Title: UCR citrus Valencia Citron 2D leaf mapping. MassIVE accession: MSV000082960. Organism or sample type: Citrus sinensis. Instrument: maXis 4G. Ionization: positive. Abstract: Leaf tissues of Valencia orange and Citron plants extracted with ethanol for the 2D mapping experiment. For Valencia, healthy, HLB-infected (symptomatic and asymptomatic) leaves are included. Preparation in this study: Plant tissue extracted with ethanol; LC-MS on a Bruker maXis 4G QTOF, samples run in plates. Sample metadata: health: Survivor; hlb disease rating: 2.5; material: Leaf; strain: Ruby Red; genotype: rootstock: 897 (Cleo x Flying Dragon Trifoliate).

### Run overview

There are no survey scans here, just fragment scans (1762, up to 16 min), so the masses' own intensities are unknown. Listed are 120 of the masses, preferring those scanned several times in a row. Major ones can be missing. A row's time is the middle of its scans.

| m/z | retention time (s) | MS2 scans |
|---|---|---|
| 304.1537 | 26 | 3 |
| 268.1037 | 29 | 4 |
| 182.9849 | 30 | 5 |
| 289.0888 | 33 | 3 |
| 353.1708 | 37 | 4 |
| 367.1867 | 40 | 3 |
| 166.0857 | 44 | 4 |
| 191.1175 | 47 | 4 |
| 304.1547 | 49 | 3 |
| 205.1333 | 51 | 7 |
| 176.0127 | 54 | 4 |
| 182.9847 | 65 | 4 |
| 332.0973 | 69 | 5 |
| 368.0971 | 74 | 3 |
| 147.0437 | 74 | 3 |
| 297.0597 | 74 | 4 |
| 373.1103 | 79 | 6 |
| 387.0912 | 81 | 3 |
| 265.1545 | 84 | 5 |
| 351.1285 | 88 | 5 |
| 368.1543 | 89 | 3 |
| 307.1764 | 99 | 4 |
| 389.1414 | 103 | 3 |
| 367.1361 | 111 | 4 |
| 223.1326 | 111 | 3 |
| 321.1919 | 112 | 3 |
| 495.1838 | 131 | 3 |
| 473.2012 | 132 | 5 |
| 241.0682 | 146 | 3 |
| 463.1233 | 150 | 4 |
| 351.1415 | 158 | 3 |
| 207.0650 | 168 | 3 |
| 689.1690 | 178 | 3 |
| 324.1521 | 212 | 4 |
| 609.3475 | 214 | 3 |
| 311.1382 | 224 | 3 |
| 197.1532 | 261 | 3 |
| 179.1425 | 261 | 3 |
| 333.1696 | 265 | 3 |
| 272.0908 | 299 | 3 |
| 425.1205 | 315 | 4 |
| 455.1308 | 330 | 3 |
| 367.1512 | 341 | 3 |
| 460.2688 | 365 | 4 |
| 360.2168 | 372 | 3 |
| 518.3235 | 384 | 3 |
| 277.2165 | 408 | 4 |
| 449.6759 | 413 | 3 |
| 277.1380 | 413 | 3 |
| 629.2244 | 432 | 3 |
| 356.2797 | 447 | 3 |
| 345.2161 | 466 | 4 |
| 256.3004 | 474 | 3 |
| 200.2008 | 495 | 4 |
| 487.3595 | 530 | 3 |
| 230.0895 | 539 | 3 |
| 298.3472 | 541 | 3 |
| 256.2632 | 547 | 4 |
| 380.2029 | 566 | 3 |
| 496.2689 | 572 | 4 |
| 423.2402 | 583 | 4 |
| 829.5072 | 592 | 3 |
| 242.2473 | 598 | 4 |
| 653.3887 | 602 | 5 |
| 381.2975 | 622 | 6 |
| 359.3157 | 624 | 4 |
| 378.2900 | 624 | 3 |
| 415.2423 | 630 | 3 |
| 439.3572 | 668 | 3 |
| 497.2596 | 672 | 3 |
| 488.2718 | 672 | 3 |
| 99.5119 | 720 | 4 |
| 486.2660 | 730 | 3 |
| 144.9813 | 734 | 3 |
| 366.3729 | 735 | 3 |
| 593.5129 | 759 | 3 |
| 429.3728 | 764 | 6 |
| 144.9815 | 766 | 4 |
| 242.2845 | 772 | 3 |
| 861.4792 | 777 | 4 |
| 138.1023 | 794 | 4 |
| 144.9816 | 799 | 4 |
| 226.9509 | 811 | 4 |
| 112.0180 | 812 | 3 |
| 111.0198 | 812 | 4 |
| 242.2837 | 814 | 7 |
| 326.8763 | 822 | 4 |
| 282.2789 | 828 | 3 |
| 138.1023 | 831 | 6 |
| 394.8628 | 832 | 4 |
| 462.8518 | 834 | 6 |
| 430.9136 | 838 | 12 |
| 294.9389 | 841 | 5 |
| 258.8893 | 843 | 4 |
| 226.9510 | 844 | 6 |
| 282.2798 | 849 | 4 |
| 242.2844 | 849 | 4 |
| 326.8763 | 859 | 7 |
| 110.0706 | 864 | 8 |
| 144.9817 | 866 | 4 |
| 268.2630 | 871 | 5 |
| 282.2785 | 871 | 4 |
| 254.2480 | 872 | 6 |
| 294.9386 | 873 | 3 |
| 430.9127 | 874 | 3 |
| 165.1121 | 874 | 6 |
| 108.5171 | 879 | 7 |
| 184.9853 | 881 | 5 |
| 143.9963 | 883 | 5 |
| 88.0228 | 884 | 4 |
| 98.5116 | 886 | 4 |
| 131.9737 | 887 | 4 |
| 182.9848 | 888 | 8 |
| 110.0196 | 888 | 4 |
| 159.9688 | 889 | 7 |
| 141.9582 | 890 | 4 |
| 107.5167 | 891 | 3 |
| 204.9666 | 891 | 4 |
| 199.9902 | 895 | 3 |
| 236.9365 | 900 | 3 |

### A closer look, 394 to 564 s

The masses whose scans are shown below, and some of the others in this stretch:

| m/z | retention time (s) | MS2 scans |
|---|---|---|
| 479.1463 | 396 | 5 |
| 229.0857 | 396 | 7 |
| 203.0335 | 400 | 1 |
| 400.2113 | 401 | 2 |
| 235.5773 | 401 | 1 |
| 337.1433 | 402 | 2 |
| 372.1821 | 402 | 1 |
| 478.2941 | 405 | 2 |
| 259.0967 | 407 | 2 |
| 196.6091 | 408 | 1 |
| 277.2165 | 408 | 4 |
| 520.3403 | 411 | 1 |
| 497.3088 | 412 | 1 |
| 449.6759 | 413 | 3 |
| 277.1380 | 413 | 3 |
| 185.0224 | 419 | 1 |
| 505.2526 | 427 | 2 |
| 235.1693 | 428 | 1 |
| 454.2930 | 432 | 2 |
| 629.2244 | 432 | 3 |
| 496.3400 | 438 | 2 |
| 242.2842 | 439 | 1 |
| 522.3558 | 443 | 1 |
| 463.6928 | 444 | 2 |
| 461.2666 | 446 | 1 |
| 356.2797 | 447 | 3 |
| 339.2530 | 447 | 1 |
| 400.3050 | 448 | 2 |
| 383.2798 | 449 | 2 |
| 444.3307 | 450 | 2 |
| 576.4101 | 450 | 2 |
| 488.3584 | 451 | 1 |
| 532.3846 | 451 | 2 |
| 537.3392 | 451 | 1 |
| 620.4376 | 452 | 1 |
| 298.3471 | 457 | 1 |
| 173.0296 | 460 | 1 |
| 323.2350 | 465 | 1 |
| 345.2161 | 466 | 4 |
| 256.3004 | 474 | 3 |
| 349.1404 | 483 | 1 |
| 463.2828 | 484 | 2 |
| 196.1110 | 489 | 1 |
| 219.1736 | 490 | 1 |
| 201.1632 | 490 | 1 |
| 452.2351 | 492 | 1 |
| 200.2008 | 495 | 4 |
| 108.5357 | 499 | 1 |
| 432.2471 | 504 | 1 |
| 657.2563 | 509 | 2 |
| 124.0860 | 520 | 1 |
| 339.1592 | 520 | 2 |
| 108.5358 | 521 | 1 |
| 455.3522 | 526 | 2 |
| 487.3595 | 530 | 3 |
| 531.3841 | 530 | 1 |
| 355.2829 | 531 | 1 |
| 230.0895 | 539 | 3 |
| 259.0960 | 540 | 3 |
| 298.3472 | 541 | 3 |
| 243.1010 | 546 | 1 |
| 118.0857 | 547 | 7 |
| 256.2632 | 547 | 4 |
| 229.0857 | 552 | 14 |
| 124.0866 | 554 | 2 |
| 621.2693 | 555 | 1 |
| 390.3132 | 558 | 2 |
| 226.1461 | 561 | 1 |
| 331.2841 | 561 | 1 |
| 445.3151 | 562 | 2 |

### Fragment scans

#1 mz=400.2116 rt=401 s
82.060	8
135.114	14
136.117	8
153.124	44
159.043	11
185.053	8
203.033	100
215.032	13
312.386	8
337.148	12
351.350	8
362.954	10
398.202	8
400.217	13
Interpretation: Best ion formula, uncertain: C23H30NO5+.
Assigned peaks:
  m/z 159.043 C10H7O2+
  m/z 203.033 C11H7O4+ (loss of C12H23NO)
  m/z 215.032 C12H7O4+ (loss of C11H23NO)

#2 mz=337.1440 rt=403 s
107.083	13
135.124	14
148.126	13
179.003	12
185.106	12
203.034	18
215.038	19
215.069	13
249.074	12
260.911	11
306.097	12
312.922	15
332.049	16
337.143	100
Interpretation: Best ion formula, uncertain: C21H21O4+. This scan alone may not settle the call.

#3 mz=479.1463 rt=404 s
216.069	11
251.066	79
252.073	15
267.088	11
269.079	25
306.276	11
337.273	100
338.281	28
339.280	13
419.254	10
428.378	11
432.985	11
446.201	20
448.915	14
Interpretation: Composition C28H24NaO6+; not identified further. This scan alone may not settle the call. Some main peaks are unassigned, so the spectrum may be mixed.

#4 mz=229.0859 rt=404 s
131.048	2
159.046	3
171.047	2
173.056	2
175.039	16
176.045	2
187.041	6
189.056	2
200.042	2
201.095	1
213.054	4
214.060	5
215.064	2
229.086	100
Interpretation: Likely formula C14H12O3 ([M+H]+, ion C14H13O3+). This scan alone may not settle the call.
Assigned peaks:
  m/z 131.048 C9H7O+ (loss of C5H6O2)
  m/z 175.039 C10H7O3+ (loss of C4H6)
  m/z 189.056 C11H9O3+ (loss of C3H4)
  m/z 213.054 C13H9O3+ (loss of CH4)
  m/z 229.086 C14H13O3+ (precursor)
Chance of each structure for C14H12O3 [M+H]+:
  Seselin, CC1(C)C=Cc2c(ccc3ccc(=O)oc23)O1: 8%
  angenomalin, C=C(C)C1Cc2c(ccc3ccc(=O)oc23)O1: 7%
  something else: 85%

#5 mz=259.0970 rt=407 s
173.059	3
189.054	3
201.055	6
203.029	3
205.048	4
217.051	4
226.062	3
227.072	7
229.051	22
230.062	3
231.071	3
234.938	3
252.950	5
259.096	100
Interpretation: Likely formula C15H14O4 ([M+H]+, ion C15H15O4+).
Assigned peaks:
  m/z 173.059 C11H9O2+ (loss of C4H6O2)
  m/z 189.054 C11H9O3+ (loss of C4H6O)
  m/z 201.055 C12H9O3+ (loss of C3H6O)
  m/z 205.048 C11H9O4+ (loss of C4H6)
  m/z 217.051 C12H9O4+ (loss of C3H6)
  m/z 227.072 C14H11O3+ (loss of CH4O)
  m/z 229.051 C13H9O4+ (loss of C2H6)
  m/z 259.096 C15H15O4+ (precursor)
Chance of each structure for C15H14O4 [M+H]+:
  Xanthoxyletin, COc1c2c(cc3oc(=O)ccc13)OC(C)(C)C=C2: 24%
  5-Methoxyseselin, COc1cc2c(c3oc(=O)ccc13)C=CC(C)(C)O2: 7%
  something else: 69%

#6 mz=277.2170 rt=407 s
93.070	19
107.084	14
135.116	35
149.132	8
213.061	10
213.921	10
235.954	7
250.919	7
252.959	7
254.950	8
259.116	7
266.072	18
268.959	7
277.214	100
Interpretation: Best ion formula, uncertain: C18H29O2+.

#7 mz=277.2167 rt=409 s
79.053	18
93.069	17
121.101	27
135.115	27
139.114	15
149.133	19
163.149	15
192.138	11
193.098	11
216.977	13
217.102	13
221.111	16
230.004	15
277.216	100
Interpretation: Best ion formula, uncertain: C18H29O2+.

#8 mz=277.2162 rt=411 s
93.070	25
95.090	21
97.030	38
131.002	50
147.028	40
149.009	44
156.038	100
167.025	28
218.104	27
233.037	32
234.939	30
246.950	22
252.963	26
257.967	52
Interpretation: Best ion formula, uncertain: C18H29O2+. This scan alone may not settle the call.

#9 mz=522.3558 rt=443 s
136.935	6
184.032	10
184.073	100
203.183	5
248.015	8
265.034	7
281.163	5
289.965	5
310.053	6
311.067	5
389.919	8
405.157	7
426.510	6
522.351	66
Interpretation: Best ion formula, uncertain: C26H53NO7P+.
Assigned peaks:
  m/z 184.073 C5H15NO4P+
  m/z 522.351 C26H53NO7P+ (precursor)

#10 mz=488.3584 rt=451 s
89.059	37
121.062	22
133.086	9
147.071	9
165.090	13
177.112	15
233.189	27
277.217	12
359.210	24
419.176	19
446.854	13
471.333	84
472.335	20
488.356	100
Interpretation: Mass differences fit NH3 to 471.333. By mass alone: 89.059 C4H9O2+. Often a marker: 89.059 (polyethylene glycol unit); isomers are possible. No formula scored well. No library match.

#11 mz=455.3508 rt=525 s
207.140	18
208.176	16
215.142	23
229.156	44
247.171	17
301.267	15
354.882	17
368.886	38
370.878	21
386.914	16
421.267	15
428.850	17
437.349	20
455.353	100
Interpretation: Best ion formula, uncertain: C30H47O3+. Some main peaks are unassigned, so the spectrum may be mixed.

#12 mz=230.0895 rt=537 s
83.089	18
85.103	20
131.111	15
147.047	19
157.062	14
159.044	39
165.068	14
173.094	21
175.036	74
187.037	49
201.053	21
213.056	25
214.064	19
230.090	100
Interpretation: Best ion formula, uncertain: C14H13O3+. What was isolated is the M+1 isotope of that ion.

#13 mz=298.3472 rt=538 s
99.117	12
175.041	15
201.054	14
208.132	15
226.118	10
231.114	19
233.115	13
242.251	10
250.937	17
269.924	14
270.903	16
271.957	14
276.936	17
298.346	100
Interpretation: Best ion formula, uncertain: C20H44N+. This scan alone may not settle the call. Some main peaks are unassigned, so the spectrum may be mixed.

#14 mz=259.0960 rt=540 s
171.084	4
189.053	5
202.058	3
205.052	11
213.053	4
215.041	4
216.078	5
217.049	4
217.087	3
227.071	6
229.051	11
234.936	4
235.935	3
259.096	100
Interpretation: Best ion formula, uncertain: C15H15O4+.

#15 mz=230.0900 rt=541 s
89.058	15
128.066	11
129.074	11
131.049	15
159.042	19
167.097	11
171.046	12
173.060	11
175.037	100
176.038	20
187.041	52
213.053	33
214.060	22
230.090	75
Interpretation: Likely formula C14H12O3 ([M+H]+, ion C14H13O3+). What was isolated is the M+1 isotope of that ion.

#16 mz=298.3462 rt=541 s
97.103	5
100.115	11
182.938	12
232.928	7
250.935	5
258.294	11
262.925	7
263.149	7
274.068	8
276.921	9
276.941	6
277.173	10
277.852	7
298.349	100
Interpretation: Best ion formula, uncertain: C20H44N+. This scan alone may not settle the call.

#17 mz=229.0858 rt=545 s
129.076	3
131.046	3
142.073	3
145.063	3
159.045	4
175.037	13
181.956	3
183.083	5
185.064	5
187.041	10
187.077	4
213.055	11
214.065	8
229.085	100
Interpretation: Composition C14H13O3+; not identified further. This scan alone may not settle the call.

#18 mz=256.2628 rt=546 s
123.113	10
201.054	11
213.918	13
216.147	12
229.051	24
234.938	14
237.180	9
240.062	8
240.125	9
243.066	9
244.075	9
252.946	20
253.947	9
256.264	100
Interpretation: Best ion formula, uncertain: C16H34NO+. Some main peaks are unassigned, so the spectrum may be mixed.

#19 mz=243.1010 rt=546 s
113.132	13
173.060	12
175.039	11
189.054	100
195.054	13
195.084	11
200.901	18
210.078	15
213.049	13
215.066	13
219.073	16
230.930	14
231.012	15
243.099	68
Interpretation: Best ion formula, uncertain: C15H15O3+.

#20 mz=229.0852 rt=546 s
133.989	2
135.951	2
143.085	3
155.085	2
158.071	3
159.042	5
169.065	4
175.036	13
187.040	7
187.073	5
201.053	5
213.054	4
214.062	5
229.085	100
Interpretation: Composition C14H13O3+; not identified further.

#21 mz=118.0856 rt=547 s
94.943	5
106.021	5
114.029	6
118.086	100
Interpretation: Best ion formula, uncertain: C5H12NO2+. This scan alone may not settle the call.

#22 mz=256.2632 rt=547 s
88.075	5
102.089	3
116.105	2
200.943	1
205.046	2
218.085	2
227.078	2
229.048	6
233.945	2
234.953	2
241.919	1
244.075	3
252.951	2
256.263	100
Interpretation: Best ion formula, uncertain: C16H34NO+.

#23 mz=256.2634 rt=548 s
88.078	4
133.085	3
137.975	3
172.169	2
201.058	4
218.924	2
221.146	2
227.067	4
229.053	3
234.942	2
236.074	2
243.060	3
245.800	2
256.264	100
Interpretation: Best ion formula, uncertain: C16H34NO+.

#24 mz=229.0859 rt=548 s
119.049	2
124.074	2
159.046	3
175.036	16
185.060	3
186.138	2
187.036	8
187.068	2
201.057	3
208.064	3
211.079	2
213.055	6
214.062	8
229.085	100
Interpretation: Likely formula C14H12O3 ([M+H]+, ion C14H13O3+).

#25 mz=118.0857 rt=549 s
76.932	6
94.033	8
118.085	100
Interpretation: Best ion formula, uncertain: C5H12NO2+. This scan alone may not settle the call.

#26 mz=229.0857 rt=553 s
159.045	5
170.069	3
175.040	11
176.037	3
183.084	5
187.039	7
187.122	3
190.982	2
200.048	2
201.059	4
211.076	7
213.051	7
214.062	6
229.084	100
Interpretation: Composition C14H13O3+; not identified further.

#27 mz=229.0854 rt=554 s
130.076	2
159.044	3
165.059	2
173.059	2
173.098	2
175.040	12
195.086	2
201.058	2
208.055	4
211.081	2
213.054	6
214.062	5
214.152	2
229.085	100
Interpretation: Best ion formula, uncertain: C14H13O3+.
Assigned peaks:
  m/z 159.044 C10H7O2+ (loss of C4H6O)
  m/z 173.059 C11H9O2+ (loss of C3H4O)
  m/z 175.040 C10H7O3+ (loss of C4H6)
  m/z 213.054 C13H9O3+ (loss of CH4)
  m/z 229.085 C14H13O3+ (precursor)
Chance of each structure:
  Seselin, CC1(C)C=Cc2c(ccc3ccc(=O)oc23)O1 as [M+H]+: 23%
  Marmesin, CC(C)(O)C1Cc2cc3ccc(=O)oc3cc2O1 as [M+H-H2O]+: 7%
  something else: 70%

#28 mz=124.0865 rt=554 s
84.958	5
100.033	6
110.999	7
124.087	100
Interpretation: Composition C6H10N3+; not identified further. This scan alone may not settle the call.

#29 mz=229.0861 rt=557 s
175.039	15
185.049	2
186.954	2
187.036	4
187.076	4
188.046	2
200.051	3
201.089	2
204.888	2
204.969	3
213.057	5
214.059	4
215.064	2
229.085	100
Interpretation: Composition C14H13O3+; not identified further.

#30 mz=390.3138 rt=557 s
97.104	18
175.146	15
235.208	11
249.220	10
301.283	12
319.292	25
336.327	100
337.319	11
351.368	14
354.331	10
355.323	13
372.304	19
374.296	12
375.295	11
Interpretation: Mass differences fit H2O to 372.304. No formula scored well. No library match.

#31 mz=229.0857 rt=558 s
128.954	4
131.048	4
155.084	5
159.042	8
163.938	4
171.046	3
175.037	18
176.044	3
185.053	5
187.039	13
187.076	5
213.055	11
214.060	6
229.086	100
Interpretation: Composition C14H13O3+; not identified further. This scan alone may not settle the call.

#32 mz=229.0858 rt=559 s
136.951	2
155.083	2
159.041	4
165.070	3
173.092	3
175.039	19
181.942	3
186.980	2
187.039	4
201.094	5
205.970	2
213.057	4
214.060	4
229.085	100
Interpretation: Composition C14H13O3+; not identified further.

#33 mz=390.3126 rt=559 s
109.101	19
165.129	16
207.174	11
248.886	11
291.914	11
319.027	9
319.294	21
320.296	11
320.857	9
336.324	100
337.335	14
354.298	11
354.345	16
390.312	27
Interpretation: No formula scored well. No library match.

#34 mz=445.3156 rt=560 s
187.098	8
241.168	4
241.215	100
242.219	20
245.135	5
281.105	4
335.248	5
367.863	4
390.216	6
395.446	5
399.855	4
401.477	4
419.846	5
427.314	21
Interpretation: Best ion formula, uncertain: C24H45O7+. Another ion of the same compound would help confirm this.
Assigned peaks:
  m/z 187.098 C9H15O4+
  m/z 241.215 C15H29O2+

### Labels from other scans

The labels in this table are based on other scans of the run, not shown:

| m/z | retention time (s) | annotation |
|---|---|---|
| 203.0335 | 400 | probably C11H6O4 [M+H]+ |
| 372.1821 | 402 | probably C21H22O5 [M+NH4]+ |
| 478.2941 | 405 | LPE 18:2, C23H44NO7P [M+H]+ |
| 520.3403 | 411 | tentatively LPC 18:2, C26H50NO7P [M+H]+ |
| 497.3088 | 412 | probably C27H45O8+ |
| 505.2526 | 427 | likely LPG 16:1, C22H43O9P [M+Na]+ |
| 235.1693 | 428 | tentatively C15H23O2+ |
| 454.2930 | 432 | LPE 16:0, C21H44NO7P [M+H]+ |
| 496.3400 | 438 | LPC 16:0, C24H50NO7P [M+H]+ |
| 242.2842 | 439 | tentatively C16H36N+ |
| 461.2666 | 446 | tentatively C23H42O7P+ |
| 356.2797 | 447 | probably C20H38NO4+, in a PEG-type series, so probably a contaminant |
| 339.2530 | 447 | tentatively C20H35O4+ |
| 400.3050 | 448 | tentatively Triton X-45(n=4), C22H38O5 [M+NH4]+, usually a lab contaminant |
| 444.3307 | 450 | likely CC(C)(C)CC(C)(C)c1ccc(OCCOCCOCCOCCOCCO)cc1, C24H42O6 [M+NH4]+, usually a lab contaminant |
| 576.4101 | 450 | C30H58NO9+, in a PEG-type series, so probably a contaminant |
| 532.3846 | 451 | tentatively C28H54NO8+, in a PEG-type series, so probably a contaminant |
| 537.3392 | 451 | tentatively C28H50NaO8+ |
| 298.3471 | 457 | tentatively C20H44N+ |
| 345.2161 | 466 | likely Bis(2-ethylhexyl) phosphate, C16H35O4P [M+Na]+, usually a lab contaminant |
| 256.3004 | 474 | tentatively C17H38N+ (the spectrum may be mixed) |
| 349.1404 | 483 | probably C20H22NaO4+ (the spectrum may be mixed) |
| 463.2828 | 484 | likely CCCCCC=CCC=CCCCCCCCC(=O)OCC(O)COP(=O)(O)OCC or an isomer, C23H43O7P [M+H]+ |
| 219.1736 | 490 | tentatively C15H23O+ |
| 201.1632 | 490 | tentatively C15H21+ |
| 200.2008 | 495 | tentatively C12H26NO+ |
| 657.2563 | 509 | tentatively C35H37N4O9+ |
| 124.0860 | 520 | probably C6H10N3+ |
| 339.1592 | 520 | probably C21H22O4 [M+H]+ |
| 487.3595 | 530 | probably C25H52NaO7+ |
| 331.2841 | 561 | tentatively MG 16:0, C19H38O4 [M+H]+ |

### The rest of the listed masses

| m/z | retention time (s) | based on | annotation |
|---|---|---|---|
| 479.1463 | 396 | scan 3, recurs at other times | probably C28H24NaO6+ (the spectrum may be mixed) (perhaps background, or a peak's tail) |
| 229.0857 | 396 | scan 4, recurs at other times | probably C14H12O3 [M+H]+ (perhaps background, or a peak's tail) |
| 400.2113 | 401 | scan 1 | tentatively C23H30NO5+ |
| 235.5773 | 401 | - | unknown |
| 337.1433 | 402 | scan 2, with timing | probably [M+H-H2O]+ of the molecule that gives 372.1821 (C21H22O5) |
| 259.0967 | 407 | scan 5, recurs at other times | probably C15H14O4 [M+H]+ (perhaps background, or a peak's tail) |
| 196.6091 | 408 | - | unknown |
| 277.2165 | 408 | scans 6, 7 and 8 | tentatively C18H29O2+ |
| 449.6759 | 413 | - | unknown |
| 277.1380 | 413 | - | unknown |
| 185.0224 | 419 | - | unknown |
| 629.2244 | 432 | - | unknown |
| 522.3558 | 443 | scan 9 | tentatively C26H53NO7P+ |
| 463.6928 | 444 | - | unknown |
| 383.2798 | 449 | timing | probably [M+H]+ of the molecule that gives 400.3050 (tentatively Triton X-45(n=4)), usually a lab contaminant |
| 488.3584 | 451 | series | likely an ethoxylated polymer, one of a series with steps of C2H4O |
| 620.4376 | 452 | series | likely an ethoxylated polymer, one of a series with steps of C2H4O |
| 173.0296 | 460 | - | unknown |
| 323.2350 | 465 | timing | probably [M+H]+ of the molecule that gives 345.2161 (likely Bis(2-ethylhexyl) phosphate), usually a lab contaminant |
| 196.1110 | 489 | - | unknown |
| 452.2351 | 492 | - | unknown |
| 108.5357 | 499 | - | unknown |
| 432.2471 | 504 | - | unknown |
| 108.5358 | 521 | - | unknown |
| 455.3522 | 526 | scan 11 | tentatively C30H47O3+ (the spectrum may be mixed) |
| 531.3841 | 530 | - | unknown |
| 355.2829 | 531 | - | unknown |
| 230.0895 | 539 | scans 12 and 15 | perhaps an isotope peak of C14H13O3+ |
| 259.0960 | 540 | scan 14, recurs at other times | tentatively C15H15O4+ (perhaps background, or a peak's tail) |
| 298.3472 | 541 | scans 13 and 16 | tentatively C20H44N+ (the spectrum may be mixed) |
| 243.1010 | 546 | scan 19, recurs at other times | tentatively C15H15O3+ (perhaps background, or a peak's tail) |
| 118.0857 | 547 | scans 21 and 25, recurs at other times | tentatively C5H12NO2+ (perhaps background, or a peak's tail) |
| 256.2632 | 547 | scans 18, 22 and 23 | tentatively C16H34NO+ (the spectrum may be mixed) |
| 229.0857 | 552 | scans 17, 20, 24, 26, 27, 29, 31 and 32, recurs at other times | probably C14H12O3 [M+H]+ (perhaps background, or a peak's tail) |
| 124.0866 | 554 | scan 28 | probably C6H10N3+ |
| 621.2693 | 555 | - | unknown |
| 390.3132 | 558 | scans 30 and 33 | unknown |
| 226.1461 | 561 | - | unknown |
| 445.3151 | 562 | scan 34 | tentatively C24H45O7+ |

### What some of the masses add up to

- At 402 s, 2 masses probably come from one molecule, C21H22O5: 372.1821 [M+NH4]+ and 337.1433 [M+H-H2O]+.
- At 448 s, 2 masses probably come from one molecule, tentatively Triton X-45(n=4) (C22H38O5), usually a lab contaminant: 400.3050 [M+NH4]+ and 383.2798 [M+H]+.
- At 466 s, 2 masses probably come from one molecule, likely Bis(2-ethylhexyl) phosphate (C16H35O4P), usually a lab contaminant: 345.2161 [M+Na]+ and 323.2350 [M+H]+.